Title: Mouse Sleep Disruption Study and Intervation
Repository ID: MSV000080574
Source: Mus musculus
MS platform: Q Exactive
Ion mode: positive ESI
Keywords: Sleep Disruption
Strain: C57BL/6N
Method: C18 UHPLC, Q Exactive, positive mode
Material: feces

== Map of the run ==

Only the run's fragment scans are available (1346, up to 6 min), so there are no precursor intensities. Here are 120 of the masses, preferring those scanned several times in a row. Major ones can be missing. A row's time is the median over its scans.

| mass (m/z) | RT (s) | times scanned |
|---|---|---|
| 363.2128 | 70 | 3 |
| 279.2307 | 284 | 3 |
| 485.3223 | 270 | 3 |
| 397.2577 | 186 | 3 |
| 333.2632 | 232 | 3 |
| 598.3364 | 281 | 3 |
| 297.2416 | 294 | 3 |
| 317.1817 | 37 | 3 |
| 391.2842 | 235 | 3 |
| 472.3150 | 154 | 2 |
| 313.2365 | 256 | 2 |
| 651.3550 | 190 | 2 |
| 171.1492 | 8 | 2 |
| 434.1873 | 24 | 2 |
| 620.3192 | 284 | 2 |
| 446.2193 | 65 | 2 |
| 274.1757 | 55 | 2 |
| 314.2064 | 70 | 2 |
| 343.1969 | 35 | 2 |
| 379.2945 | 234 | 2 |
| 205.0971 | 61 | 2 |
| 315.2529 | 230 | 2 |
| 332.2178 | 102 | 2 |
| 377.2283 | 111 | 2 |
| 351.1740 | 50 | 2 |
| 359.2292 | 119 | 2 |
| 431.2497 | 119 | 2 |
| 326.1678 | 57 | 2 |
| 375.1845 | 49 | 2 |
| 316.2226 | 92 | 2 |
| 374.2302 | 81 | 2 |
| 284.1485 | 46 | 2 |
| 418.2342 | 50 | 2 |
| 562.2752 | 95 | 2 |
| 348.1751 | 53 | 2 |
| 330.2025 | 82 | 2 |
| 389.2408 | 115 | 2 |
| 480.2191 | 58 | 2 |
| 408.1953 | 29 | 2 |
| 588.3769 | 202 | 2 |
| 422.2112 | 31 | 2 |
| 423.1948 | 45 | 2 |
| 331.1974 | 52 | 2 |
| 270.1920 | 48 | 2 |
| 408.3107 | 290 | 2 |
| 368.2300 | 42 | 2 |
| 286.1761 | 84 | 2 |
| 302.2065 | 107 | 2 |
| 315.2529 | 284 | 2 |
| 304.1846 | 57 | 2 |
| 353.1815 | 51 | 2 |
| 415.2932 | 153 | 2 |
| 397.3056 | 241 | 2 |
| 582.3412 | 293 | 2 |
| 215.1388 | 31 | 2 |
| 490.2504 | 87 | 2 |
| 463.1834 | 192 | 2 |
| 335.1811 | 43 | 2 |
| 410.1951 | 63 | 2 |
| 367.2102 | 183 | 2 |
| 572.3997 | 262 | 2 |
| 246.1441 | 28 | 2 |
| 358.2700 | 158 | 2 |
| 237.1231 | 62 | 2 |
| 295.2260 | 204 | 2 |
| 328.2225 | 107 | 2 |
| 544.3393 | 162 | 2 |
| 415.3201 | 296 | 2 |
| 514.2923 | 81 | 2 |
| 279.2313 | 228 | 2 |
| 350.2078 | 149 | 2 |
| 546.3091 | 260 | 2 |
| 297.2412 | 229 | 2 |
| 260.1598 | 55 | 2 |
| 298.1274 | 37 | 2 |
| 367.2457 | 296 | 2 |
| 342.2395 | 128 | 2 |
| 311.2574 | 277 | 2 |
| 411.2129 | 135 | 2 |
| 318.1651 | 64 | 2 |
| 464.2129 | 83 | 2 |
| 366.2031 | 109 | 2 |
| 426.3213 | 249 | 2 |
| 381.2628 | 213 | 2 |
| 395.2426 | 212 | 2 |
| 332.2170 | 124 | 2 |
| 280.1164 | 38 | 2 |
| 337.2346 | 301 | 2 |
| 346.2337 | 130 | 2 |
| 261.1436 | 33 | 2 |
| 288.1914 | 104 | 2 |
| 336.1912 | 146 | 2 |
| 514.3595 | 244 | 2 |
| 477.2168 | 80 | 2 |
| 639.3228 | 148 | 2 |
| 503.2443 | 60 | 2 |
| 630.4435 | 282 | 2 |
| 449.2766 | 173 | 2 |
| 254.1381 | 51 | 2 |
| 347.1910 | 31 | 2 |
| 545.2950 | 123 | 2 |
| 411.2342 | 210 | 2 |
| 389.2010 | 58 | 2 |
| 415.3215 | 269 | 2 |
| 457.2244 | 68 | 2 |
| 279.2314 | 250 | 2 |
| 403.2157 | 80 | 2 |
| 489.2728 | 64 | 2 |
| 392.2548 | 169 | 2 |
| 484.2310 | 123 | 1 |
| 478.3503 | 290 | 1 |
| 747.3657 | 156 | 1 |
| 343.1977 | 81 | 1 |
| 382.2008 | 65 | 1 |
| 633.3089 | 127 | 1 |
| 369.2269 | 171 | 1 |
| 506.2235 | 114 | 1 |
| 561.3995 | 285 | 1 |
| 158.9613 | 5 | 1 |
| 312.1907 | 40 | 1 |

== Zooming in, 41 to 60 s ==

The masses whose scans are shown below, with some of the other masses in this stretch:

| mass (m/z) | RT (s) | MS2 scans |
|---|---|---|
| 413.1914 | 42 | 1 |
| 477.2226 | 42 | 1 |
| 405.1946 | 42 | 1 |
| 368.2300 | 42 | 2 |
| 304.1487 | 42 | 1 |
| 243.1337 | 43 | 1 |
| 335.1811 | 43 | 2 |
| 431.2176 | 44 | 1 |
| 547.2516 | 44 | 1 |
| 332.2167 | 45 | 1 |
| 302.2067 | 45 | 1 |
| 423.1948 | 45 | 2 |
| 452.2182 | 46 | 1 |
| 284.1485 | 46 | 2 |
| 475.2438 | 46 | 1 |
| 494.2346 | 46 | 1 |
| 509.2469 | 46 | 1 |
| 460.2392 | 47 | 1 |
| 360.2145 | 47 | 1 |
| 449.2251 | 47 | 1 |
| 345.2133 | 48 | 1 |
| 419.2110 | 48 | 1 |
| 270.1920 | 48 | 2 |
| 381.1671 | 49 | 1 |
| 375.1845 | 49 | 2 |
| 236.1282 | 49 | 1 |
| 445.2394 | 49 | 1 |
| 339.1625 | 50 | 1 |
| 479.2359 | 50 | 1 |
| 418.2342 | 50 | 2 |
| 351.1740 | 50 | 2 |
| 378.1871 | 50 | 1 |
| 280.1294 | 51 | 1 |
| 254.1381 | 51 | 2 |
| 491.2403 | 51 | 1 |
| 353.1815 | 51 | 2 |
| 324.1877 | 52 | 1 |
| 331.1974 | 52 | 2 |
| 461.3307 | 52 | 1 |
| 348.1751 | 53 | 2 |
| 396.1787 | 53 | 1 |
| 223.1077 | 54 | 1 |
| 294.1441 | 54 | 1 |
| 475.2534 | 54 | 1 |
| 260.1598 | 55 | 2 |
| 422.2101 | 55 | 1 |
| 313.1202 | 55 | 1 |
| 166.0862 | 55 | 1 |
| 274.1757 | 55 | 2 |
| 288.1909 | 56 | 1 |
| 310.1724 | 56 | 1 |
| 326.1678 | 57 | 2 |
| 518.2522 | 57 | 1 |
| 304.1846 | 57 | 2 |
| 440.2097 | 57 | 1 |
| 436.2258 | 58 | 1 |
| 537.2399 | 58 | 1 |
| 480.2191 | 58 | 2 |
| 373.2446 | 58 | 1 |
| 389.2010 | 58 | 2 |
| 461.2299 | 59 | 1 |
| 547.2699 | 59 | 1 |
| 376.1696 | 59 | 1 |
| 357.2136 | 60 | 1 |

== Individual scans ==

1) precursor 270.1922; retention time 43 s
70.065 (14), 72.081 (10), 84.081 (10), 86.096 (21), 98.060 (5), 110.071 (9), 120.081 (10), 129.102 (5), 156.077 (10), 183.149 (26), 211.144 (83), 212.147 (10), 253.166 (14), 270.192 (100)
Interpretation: [M+H]+ of C12H23N5O2; a weak lead is cyclo(L-Leu-Arg), CC(C)CC1NC(=O)C(CCCNC(=N)N)NC1=O or something close to it. Estimated probability 0.50. Class: Carboxylic acids and derivatives.
Annotated peaks: 70.065 = C4H8N+; 72.081 = C4H10N+; 84.081 = C5H10N+; 86.096 = C5H12N+; 98.060 = C5H8NO+; 110.071 = C5H8N3+; 156.077 = C6H10N3O2+; 183.149 = C10H19N2O+ (loss of C2H5N3O); 211.144 = C11H19N2O2+ (loss of CH5N3); 253.166 = C12H21N4O2+ (loss of NH3); 270.192 = C12H24N5O2+ precursor
Chance of each structure for C12H23N5O2 [M+H]+: cyclo(L-Leu-Arg), CC(C)CC1NC(=O)C(CCCNC(=N)N)NC1=O (36%); CCC(C)C1NC(=O)C(CCCNC(=N)N)NC1=O (in silico) (8%); other (56%)

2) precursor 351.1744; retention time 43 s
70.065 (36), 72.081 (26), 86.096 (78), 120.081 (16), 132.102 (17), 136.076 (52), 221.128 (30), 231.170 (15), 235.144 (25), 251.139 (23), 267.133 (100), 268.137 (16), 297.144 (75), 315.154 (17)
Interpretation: Likely formula C14H26N2O8 ([M+H]+, ion C14H27N2O8+). Estimated probability 0.87. Class: Carboxylic acids and derivatives.
Annotated peaks: 70.065 = C4H8N+; 72.081 = C4H10N+; 86.096 = C5H12N+; 132.102 = C6H14NO2+; 221.128 = C12H17N2O2+; 231.170 = C11H23N2O3+; 235.144 = C13H19N2O2+; 251.139 = C13H19N2O3+; 267.133 = C13H19N2O4+; 297.144 = C14H21N2O5+ (loss of 3 H2O); 315.154 = C14H23N2O6+ (loss of 2 H2O)
Chance of each structure for C14H26N2O8 [M+H]+: CC(C)CC(NC(=O)CNCC(=O)C(O)C(O)C(O)CO)C(=O)O (in silico) (10%); CCC(C)C(NC(=O)CNCC(=O)C(O)C(O)C(O)CO)C(=O)O (in silico) (3%); other (87%)

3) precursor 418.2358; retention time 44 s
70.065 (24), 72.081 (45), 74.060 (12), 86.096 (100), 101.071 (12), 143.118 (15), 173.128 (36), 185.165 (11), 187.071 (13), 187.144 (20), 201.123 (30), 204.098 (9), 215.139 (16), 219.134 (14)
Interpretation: Ranked ion formulas (unconfirmed): C19H36N3O5S+ 0.41. Small ions: 143.118 C7H15N2O+, 101.071 C4H9N2O+, 86.096 C5H12N+, 74.060 C3H8NO+, 72.081 C4H10N+, 70.065 C4H8N+. Commonly read as 86.096 (leucine or isoleucine immonium), 70.065 (proline immonium), though other structures fit.

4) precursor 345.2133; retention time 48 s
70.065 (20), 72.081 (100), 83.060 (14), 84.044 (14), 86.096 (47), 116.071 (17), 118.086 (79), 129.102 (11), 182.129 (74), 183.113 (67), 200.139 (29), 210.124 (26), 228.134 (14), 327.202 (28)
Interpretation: [M+H]+ of C15H28N4O5; a weak lead is Gln-Val-Val, CC(C)C(NC(=O)C(NC(=O)C(N)CCC(N)=O)C(C)C)C(=O)O or something close to it. Estimated probability 0.51.
Annotated peaks: 70.065 = C4H8N+; 72.081 = C4H10N+; 83.060 = C4H7N2+; 84.044 = C4H6NO+; 86.096 = C5H12N+; 116.071 = C5H10NO2+; 118.086 = C5H12NO2+; 182.129 = C9H16N3O+; 183.113 = C9H15N2O2+; 200.139 = C9H18N3O2+; 210.124 = C10H16N3O2+; 228.134 = C10H18N3O3+; 327.202 = C15H27N4O4+ (loss of H2O)
Chance of each structure for C15H28N4O5 [M+H]+: Gln-Val-Val, CC(C)C(NC(=O)C(NC(=O)C(N)CCC(N)=O)C(C)C)C(=O)O (39%); other (61%)

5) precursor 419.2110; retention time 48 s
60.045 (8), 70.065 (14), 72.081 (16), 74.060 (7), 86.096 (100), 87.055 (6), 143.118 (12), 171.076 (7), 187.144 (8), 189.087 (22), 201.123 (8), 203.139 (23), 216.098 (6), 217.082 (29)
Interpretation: Tentative composition C17H31N4O8+. Estimated probability 0.78.
Annotated peaks: 60.045 = C2H6NO+; 70.065 = C4H8N+; 72.081 = C4H10N+; 74.060 = C3H8NO+; 86.096 = C5H12N+; 87.055 = C3H7N2O+; 143.118 = C7H15N2O+; 171.076 = C7H11N2O3+; 187.144 = C9H19N2O2+; 189.087 = C7H13N2O4+; 201.123 = C9H17N2O3+; 203.139 = C9H19N2O3+; 216.098 = C8H14N3O4+; 217.082 = C8H13N2O5+

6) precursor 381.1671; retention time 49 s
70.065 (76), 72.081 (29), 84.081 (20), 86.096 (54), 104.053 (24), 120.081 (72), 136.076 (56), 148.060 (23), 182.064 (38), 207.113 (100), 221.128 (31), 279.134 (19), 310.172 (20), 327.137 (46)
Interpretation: Ranked ion formulas (unconfirmed): C15H29N2O7S+ 0.20. Losses from the precursor: 3 H2O to 327.137. Small ions: 86.096 C5H12N+, 84.081 C5H10N+, 72.081 C4H10N+, 70.065 C4H8N+. Commonly read as 86.096 (leucine or isoleucine immonium), 84.081 (lysine or pipecolate immonium), 70.065 (proline immonium), though other structures fit.

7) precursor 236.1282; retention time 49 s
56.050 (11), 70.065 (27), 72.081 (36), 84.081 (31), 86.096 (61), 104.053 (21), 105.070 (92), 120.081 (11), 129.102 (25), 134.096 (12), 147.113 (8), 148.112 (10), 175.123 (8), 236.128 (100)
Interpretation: Likely formula C13H17NO3 ([M+H]+, ion C13H18NO3+). Estimated probability 0.83.
Annotated peaks: 56.050 = C3H6N+; 70.065 = C4H8N+; 72.081 = C4H10N+; 84.081 = C5H10N+; 86.096 = C5H12N+; 105.070 = C8H9+; 134.096 = C9H12N+; 148.112 = C10H14N+ (loss of C3H4O3); 236.128 = C13H18NO3+ precursor

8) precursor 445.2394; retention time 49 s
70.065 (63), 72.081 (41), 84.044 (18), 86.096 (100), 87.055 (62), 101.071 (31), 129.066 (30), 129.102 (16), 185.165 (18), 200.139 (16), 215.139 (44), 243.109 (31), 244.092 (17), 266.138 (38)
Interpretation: Tentative composition C18H33N6O7+. This scan alone may not settle the call. Estimated probability 0.73.
Annotated peaks: 70.065 = C4H8N+; 72.081 = C4H10N+; 84.044 = C4H6NO+; 86.096 = C5H12N+; 87.055 = C3H7N2O+; 101.071 = C4H9N2O+; 129.066 = C5H9N2O2+; 185.165 = C10H21N2O+; 200.139 = C9H18N3O2+; 215.139 = C10H19N2O3+; 243.109 = C9H15N4O4+; 244.092 = C9H14N3O5+; 266.138 = C14H20NO4+

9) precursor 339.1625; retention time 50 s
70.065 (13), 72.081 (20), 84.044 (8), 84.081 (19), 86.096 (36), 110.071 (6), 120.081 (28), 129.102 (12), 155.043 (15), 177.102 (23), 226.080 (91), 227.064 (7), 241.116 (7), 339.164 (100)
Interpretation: Likely formula C13H24N4O5 ([M+Na]+, ion C13H24N4NaO5+). Estimated probability 0.73.
Annotated peaks: 70.065 = C4H8N+; 72.081 = C4H10N+; 84.044 = C4H6NO+; 84.081 = C5H10N+; 86.096 = C5H12N+; 110.071 = C5H8N3+; 155.043 = C4H8N2NaO3+; 177.102 = C10H13N2O+; 226.080 = C7H13N3NaO4+; 227.064 = C7H12N2NaO5+; 241.116 = C9H18N2NaO4+ (loss of C4H6N2O); 339.164 = C13H24N4NaO5+ precursor

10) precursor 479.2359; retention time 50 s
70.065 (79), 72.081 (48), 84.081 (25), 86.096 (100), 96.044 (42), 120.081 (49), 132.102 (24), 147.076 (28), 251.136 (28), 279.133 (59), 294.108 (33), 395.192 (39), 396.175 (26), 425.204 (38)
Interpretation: Losses from the precursor: 3 H2O to 425.204. Small ions: 147.076 C5H11N2O3+, 132.102 C6H14NO2+, 96.044 C5H6NO+, 86.096 C5H12N+, 84.081 C5H10N+, 72.081 C4H10N+, 70.065 C4H8N+. Commonly read as 86.096 (leucine or isoleucine immonium), 84.081 (lysine or pipecolate immonium), 70.065 (proline immonium), though other structures fit.

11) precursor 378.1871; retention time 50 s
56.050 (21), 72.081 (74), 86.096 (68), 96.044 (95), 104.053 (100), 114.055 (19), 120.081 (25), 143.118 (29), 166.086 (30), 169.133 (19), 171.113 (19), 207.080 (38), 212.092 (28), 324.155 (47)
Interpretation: Losses from the precursor: 3 H2O to 324.155. Small ions: 171.113 C8H15N2O2+, 143.118 C7H15N2O+, 114.055 C5H8NO2+, 96.044 C5H6NO+, 86.096 C5H12N+, 72.081 C4H10N+, 56.050 C3H6N+. Commonly read as 86.096 (leucine or isoleucine immonium), though other structures fit.

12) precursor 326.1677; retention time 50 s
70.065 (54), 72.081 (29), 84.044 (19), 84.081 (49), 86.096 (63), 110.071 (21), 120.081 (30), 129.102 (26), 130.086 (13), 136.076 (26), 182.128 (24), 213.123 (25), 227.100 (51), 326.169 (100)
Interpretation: Tentative composition C13H25N3NaO5+. Estimated probability 0.80.
Annotated peaks: 70.065 = C4H8N+; 72.081 = C4H10N+; 84.044 = C4H6NO+; 84.081 = C5H10N+; 86.096 = C5H12N+; 110.071 = C5H8N3+; 130.086 = C6H12NO2+; 182.128 = C9H16N3O+; 213.123 = C10H17N2O3+; 227.100 = C8H16N2NaO4+ (loss of C5H9NO); 326.169 = C13H25N3NaO5+ precursor

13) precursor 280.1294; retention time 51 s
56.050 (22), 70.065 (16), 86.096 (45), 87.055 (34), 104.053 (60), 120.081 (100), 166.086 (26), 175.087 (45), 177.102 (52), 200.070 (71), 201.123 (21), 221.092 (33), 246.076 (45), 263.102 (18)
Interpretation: [M+H]+ of C13H17N3O4; probably asparaginyl-phenylalanine, NC(=O)CC(N)C(=O)NC(Cc1ccccc1)C(=O)O or a near isomer. Estimated probability 0.89.
Annotated peaks: 56.050 = C3H6N+; 70.065 = C4H8N+; 86.096 = C5H12N+; 87.055 = C3H7N2O+; 166.086 = C9H12NO2+; 175.087 = C10H11N2O+; 177.102 = C10H13N2O+; 200.070 = C12H10NO2+; 221.092 = C11H13N2O3+ (loss of C2H5NO); 263.102 = C13H15N2O4+ (loss of NH3)

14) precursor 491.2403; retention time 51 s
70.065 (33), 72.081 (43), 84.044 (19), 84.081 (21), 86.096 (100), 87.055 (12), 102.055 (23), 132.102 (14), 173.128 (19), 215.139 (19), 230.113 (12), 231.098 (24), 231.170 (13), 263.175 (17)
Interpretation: Small ions: 132.102 C6H14NO2+, 102.055 C4H8NO2+, 87.055 C3H7N2O+, 86.096 C5H12N+, 84.081 C5H10N+, 84.044 C4H6NO+, 72.081 C4H10N+, 70.065 C4H8N+. Commonly read as 86.096 (leucine or isoleucine immonium), 84.081 (lysine or pipecolate immonium), 84.044 (glutamate or glutamine fragment), though other structures fit.

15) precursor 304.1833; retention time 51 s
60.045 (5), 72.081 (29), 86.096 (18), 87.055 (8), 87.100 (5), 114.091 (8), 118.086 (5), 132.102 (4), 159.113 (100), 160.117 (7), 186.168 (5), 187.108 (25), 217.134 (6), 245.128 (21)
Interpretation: Small ions: 87.055 C3H7N2O+, 86.096 C5H12N+, 72.081 C4H10N+, 60.045 C2H6NO+. Commonly read as 86.096 (leucine or isoleucine immonium), though other structures fit.

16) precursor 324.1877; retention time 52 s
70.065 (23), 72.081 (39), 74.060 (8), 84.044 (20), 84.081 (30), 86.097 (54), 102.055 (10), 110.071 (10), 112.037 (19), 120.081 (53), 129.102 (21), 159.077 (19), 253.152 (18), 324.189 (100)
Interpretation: Tentative composition C14H27N3NaO4+. Estimated probability 0.57.
Annotated peaks: 70.065 = C4H8N+; 72.081 = C4H10N+; 74.060 = C3H8NO+; 84.044 = C4H6NO+; 84.081 = C5H10N+; 86.097 = C5H12N+; 102.055 = C4H8NO2+; 110.071 = C5H8N3+; 112.037 = C3H7NNaO2+; 159.077 = C6H11N2O3+; 253.152 = C11H22N2NaO3+ (loss of C3H5NO); 324.189 = C14H27N3NaO4+ precursor

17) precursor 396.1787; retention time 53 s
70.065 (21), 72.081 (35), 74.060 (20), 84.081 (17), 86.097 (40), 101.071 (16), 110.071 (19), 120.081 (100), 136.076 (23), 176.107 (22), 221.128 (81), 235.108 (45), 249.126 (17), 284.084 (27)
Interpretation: Ranked ion formulas (unconfirmed): C15H30N3O7S+ 0.37. Small ions: 110.071 C5H8N3+, 101.071 C4H9N2O+, 86.097 C5H12N+, 84.081 C5H10N+, 74.060 C3H8NO+, 72.081 C4H10N+, 70.065 C4H8N+. Commonly read as 110.071 (histidine immonium), 86.097 (leucine or isoleucine immonium), 84.081 (lysine or pipecolate immonium), though other structures fit.

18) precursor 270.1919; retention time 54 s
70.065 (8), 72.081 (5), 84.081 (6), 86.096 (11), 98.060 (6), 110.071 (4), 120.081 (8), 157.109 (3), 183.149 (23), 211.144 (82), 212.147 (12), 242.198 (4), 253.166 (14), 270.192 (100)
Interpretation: [M+H]+ of C12H23N5O2; a weak lead is cyclo(L-Leu-Arg), CC(C)CC1NC(=O)C(CCCNC(=N)N)NC1=O or something close to it. Estimated probability 0.51.
Annotated peaks: 70.065 = C4H8N+; 72.081 = C4H10N+; 84.081 = C5H10N+; 86.096 = C5H12N+; 98.060 = C5H8NO+; 110.071 = C5H8N3+; 183.149 = C10H19N2O+ (loss of C2H5N3O); 211.144 = C11H19N2O2+ (loss of CH5N3); 242.198 = C11H24N5O+ (loss of CO); 253.166 = C12H21N4O2+ (loss of NH3); 270.192 = C12H24N5O2+ precursor
Chance of each structure for C12H23N5O2 [M+H]+: cyclo(L-Leu-Arg), CC(C)CC1NC(=O)C(CCCNC(=N)N)NC1=O (44%); CCC(C)C1NC(=O)C(CCCNC(=N)N)NC1=O (in silico) (7%); other (49%)

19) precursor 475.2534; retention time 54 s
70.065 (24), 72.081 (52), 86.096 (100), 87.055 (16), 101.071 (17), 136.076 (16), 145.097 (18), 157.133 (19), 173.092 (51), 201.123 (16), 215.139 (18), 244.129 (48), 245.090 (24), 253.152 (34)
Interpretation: Likely formula C19H34N6O8 ([M+H]+, ion C19H35N6O8+). This scan alone may not settle the call. Estimated probability 0.77.
Annotated peaks: 70.065 = C4H8N+; 72.081 = C4H10N+; 86.096 = C5H12N+; 87.055 = C3H7N2O+; 101.071 = C4H9N2O+; 145.097 = C6H13N2O2+; 157.133 = C8H17N2O+; 173.092 = C7H13N2O3+; 201.123 = C9H17N2O3+; 215.139 = C10H19N2O3+; 244.129 = C10H18N3O4+
Chance of each structure for C19H34N6O8 [M+H]+: CC(C)CC(NC(=O)C(NC(=O)C(CC(N)=O)NC(=O)C(N)CCC(N)=O)C(C)O)C(=O)O (in silico) (7%); CCC(C)C(NC(=O)C(NC(=O)C(CC(N)=O)NC(=O)C(N)CCC(N)=O)C(C)O)C(=O)O (in silico) (3%); other (90%)

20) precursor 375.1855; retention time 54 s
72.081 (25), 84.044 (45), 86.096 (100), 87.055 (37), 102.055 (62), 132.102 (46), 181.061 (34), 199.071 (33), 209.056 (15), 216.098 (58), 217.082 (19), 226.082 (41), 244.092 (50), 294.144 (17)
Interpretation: [M+H]+ of C15H26N4O7; a weak lead is Asn-Glu-Ile, CCC(C)C(NC(=O)C(CCC(=O)O)NC(=O)C(N)CC(N)=O)C(=O)O or something close to it. Estimated probability 0.52.
Annotated peaks: 72.081 = C4H10N+; 84.044 = C4H6NO+; 86.096 = C5H12N+; 87.055 = C3H7N2O+; 102.055 = C4H8NO2+; 132.102 = C6H14NO2+; 181.061 = C8H9N2O3+; 199.071 = C8H11N2O4+; 216.098 = C8H14N3O4+; 217.082 = C8H13N2O5+; 226.082 = C9H12N3O4+; 244.092 = C9H14N3O5+; 294.144 = C14H20N3O4+
Chance of each structure for C15H26N4O7 [M+H]+: Asn-Glu-Ile, CCC(C)C(NC(=O)C(CCC(=O)O)NC(=O)C(N)CC(N)=O)C(=O)O (34%); Asn-Glu-Leu, CC(C)CC(NC(=O)C(CCC(=O)O)NC(=O)C(N)CC(N)=O)C(=O)O (3%); other (63%)

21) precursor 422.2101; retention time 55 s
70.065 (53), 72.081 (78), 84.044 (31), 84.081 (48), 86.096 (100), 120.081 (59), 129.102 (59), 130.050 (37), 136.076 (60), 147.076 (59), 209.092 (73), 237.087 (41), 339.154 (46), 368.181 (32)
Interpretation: Ranked ion formulas (unconfirmed): C21H32N3O4S+ 0.33. Small ions: 147.076 C5H11N2O3+, 130.050 C5H8NO3+, 86.096 C5H12N+, 84.081 C5H10N+, 84.044 C4H6NO+, 72.081 C4H10N+, 70.065 C4H8N+. Commonly read as 86.096 (leucine or isoleucine immonium), 84.081 (lysine or pipecolate immonium), 84.044 (glutamate or glutamine fragment), though other structures fit.

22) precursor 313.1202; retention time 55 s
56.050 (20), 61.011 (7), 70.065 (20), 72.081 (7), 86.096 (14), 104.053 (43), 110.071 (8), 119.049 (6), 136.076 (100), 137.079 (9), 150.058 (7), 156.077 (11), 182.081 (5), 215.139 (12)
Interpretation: Likely formula C14H20N2O4S ([M+H]+, ion C14H21N2O4S+). Estimated probability 0.89.
Annotated peaks: 56.050 = C3H6N+; 61.011 = C2H5S+; 70.065 = C4H8N+; 72.081 = C4H10N+; 86.096 = C5H12N+; 104.053 = C4H10NS+; 119.049 = C8H7O+; 150.058 = C5H12NO2S+; 182.081 = C9H12NO3+; 215.139 = C10H19N2O3+ (loss of C4H2OS)
Chance of each structure for C14H20N2O4S [M+H]+: Methionyl-tyrosine, CSCCC(N)C(=O)NC(Cc1ccc(O)cc1)C(=O)O (49%); Tyr-Met, CSCCC(NC(=O)C(N)Cc1ccc(O)cc1)C(=O)O (4%); other (47%)

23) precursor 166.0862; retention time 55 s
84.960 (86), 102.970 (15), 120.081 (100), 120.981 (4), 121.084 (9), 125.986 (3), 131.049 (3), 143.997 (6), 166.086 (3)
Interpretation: Ion formula C9H12NO2+; adduct and structure open. May be an in-source fragment. Much of the strong signal is not assigned to this ion.

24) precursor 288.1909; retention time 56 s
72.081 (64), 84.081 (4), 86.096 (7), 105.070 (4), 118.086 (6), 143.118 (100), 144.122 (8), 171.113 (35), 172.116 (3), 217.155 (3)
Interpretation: [M+H]+ of C13H25N3O4; a weak lead is Ala-Val-Val, CC(N)C(=O)NC(C(=O)NC(C(=O)O)C(C)C)C(C)C or something close to it. Estimated probability 0.70. Class: Polypeptides.
Annotated peaks: 72.081 = C4H10N+; 86.096 = C5H12N+; 118.086 = C5H12NO2+; 143.118 = C7H15N2O+; 171.113 = C8H15N2O2+

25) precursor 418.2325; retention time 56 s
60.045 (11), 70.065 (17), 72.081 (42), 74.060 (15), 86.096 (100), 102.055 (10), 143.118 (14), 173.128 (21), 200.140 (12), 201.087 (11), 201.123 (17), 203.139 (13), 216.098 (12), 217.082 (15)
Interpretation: Ranked ion formulas (unconfirmed): C22H32N3O5+ 0.60. Top candidate: [M+H]+ of C22H31N3O5. If C22H32N3O5+: fragment formulas: 217.082 C8H13N2O5+, 216.098 C8H14N3O4+, 203.139 C9H19N2O3+, 201.123 C9H17N2O3+, 201.087 C8H13N2O4+, 200.140 C9H18N3O2+, 173.128 C8H17N2O2+, 143.118 C7H15N2O+, 102.055 C4H8NO2+, 86.096 C5H12N+, 74.060 C3H8NO+, 72.081 C4H10N+, 70.065 C4H8N+, 60.045 C2H6NO+.

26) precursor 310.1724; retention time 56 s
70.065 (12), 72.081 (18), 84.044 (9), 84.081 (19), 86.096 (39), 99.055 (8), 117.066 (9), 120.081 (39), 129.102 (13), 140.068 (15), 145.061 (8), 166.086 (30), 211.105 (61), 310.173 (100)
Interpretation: Elutes with scan 24, and the two masses fit one molecule, C13H25N3O4, as [M+H]+ there and [M+Na]+ here. That would make the ion C13H25N3NaO4+.
Annotated peaks: 70.065 = C4H8N+; 72.081 = C4H10N+; 84.044 = C4H6NO+; 84.081 = C5H10N+; 86.096 = C5H12N+; 99.055 = C4H7N2O+; 117.066 = C4H9N2O2+; 140.068 = C5H11NNaO2+; 145.061 = C5H9N2O3+; 166.086 = C9H12NO2+; 211.105 = C8H16N2NaO3+ (loss of C5H9NO); 310.173 = C13H25N3NaO4+ precursor

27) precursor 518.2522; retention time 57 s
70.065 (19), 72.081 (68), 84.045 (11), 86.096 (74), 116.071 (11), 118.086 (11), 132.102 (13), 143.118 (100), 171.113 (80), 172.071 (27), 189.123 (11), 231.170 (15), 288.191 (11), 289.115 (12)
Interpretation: Ranked ion formulas (unconfirmed): C23H40N3O8S+ 0.28. Small ions: 172.071 C6H10N3O3+, 143.118 C7H15N2O+, 132.102 C6H14NO2+, 118.086 C5H12NO2+, 116.071 C5H10NO2+, 86.096 C5H12N+, 84.045 C4H6NO+, 72.081 C4H10N+, 70.065 C4H8N+. Commonly read as 86.096 (leucine or isoleucine immonium), 70.065 (proline immonium), though other structures fit.

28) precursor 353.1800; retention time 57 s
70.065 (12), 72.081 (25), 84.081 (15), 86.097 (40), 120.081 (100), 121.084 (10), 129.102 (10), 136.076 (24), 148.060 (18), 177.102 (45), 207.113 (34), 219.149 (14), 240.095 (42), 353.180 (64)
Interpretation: Likely formula C14H26N4O5 ([M+Na]+, ion C14H26N4NaO5+). This ion alone may not settle the call. Estimated probability 0.78.
Annotated peaks: 70.065 = C4H8N+; 72.081 = C4H10N+; 84.081 = C5H10N+; 86.097 = C5H12N+; 148.060 = C5H10NO4+; 177.102 = C10H13N2O+; 207.113 = C11H15N2O2+; 219.149 = C13H19N2O+; 240.095 = C8H15N3NaO4+; 353.180 = C14H26N4NaO5+ precursor

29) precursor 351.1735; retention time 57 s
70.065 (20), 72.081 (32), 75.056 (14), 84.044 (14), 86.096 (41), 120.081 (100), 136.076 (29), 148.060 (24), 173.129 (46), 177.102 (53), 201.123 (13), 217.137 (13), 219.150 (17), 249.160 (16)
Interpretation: Ranked ion formulas (unconfirmed): C18H27N2O3S+ 0.56. Top candidate: [M+H]+ of C18H26N2O3S. If C18H27N2O3S+: assigned product ions: 249.160 C14H21N2O2+, 219.150 C13H19N2O+, 217.137 C10H21N2OS+, 201.123 C9H17N2O3+, 177.102 C10H13N2O+, 173.129 C8H17N2O2+, 86.096 C5H12N+, 84.044 C4H6NO+, 75.056 C2H7N2O+, 72.081 C4H10N+, 70.065 C4H8N+.

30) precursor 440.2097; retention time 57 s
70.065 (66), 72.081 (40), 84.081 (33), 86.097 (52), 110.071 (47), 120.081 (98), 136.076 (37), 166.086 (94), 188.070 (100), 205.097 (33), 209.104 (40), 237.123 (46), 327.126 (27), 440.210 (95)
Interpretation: Small ions: 110.071 C5H8N3+, 86.097 C5H12N+, 84.081 C5H10N+, 72.081 C4H10N+, 70.065 C4H8N+. Commonly read as 110.071 (histidine immonium), 86.097 (leucine or isoleucine immonium), 84.081 (lysine or pipecolate immonium), though other structures fit.

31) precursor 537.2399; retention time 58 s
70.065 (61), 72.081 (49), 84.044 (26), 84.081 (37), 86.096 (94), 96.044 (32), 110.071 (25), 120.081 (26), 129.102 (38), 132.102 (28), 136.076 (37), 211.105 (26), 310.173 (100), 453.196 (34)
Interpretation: Ranked ion formulas (unconfirmed): C21H37N4O12+ 0.11. Small ions: 110.071 C5H8N3+, 96.044 C5H6NO+, 86.096 C5H12N+, 84.081 C5H10N+, 84.044 C4H6NO+, 72.081 C4H10N+, 70.065 C4H8N+. Commonly read as 110.071 (histidine immonium), 86.096 (leucine or isoleucine immonium), 84.081 (lysine or pipecolate immonium), though other structures fit.

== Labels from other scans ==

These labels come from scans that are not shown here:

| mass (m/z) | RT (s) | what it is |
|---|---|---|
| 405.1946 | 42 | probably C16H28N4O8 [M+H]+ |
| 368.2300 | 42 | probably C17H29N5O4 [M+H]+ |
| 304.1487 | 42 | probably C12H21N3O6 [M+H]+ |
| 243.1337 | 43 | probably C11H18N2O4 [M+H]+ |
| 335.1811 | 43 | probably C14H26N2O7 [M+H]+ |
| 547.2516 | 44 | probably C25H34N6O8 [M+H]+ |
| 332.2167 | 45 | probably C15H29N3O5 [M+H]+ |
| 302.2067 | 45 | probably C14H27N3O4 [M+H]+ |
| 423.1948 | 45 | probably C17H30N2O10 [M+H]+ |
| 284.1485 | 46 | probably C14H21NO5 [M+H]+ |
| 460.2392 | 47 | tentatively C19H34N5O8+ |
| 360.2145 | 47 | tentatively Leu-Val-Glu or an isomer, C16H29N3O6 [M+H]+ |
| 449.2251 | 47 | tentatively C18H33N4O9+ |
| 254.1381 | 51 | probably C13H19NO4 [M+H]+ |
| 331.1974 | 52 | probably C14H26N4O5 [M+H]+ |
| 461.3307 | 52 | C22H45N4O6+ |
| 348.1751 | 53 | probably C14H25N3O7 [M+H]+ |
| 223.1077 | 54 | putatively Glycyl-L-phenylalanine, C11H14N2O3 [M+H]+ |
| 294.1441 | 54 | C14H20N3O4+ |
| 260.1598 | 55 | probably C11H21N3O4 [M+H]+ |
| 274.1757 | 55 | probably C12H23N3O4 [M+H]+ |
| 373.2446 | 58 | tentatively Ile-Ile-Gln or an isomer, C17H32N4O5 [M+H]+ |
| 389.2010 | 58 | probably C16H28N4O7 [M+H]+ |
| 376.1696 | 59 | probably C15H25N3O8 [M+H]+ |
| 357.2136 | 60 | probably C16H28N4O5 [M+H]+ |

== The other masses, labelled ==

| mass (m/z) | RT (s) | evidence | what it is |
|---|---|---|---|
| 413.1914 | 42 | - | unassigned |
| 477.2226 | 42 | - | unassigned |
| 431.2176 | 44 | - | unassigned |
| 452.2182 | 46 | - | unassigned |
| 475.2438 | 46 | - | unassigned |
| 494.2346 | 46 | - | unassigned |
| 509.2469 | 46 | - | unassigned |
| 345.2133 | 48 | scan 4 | tentatively Gln-Val-Val or an isomer, C15H28N4O5 [M+H]+ |
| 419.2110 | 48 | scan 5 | tentatively C17H31N4O8+ |
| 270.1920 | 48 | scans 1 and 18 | tentatively cyclo(L-Leu-Arg) or an isomer, C12H23N5O2 [M+H]+ |
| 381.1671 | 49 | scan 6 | unassigned |
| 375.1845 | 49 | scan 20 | tentatively Asn-Glu-Ile or an isomer, C15H26N4O7 [M+H]+ |
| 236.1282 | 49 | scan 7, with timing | probably [M+H-H2O]+ of the molecule that gives 254.1381 (C13H19NO4) |
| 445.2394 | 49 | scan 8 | tentatively C18H33N6O7+ |
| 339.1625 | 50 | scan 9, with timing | probably C13H24N4O5 [M+Na]+, though it may just be [M+H-2H2O]+ of the molecule that gives 375.1845 (tentatively Asn-Glu-Ile or an isomer) |
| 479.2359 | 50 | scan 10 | unassigned |
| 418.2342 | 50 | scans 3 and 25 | unassigned |
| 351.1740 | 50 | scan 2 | probably C14H26N2O8 [M+H]+ |
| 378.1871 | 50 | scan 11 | unassigned |
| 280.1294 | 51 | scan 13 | likely asparaginyl-phenylalanine or an isomer, C13H17N3O4 [M+H]+ |
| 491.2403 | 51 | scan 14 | unassigned |
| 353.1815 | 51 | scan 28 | probably C14H26N4O5 [M+Na]+ |
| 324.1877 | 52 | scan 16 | tentatively C14H27N3NaO4+ |
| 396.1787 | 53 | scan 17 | unassigned |
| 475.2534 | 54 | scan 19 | probably C19H34N6O8 [M+H]+ |
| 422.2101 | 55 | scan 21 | unassigned |
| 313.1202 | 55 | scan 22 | probably C14H20N2O4S [M+H]+ |
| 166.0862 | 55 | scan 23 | probably C9H12NO2+ (the spectrum may be mixed) |
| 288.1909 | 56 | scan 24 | tentatively Ala-Val-Val or an isomer, C13H25N3O4 [M+H]+ |
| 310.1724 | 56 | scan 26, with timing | probably [M+Na]+ of the molecule that gives 288.1909 (tentatively Ala-Val-Val or an isomer) |
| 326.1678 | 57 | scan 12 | tentatively C13H25N3NaO5+ |
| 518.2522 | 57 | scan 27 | unassigned |
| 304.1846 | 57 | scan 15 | unassigned |
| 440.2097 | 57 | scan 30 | unassigned |
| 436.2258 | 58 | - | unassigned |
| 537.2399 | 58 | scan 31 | unassigned |
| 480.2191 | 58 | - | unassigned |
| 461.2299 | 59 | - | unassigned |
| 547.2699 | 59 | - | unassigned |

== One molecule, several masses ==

- At 51 s, 2 masses probably come from one molecule, C13H19NO4: 254.1381 [M+H]+ and 236.1282 [M+H-H2O]+.
- At 56 s, 2 masses probably come from one molecule, tentatively Ala-Val-Val or an isomer (C13H25N3O4): 288.1909 [M+H]+ and 310.1724 [M+Na]+.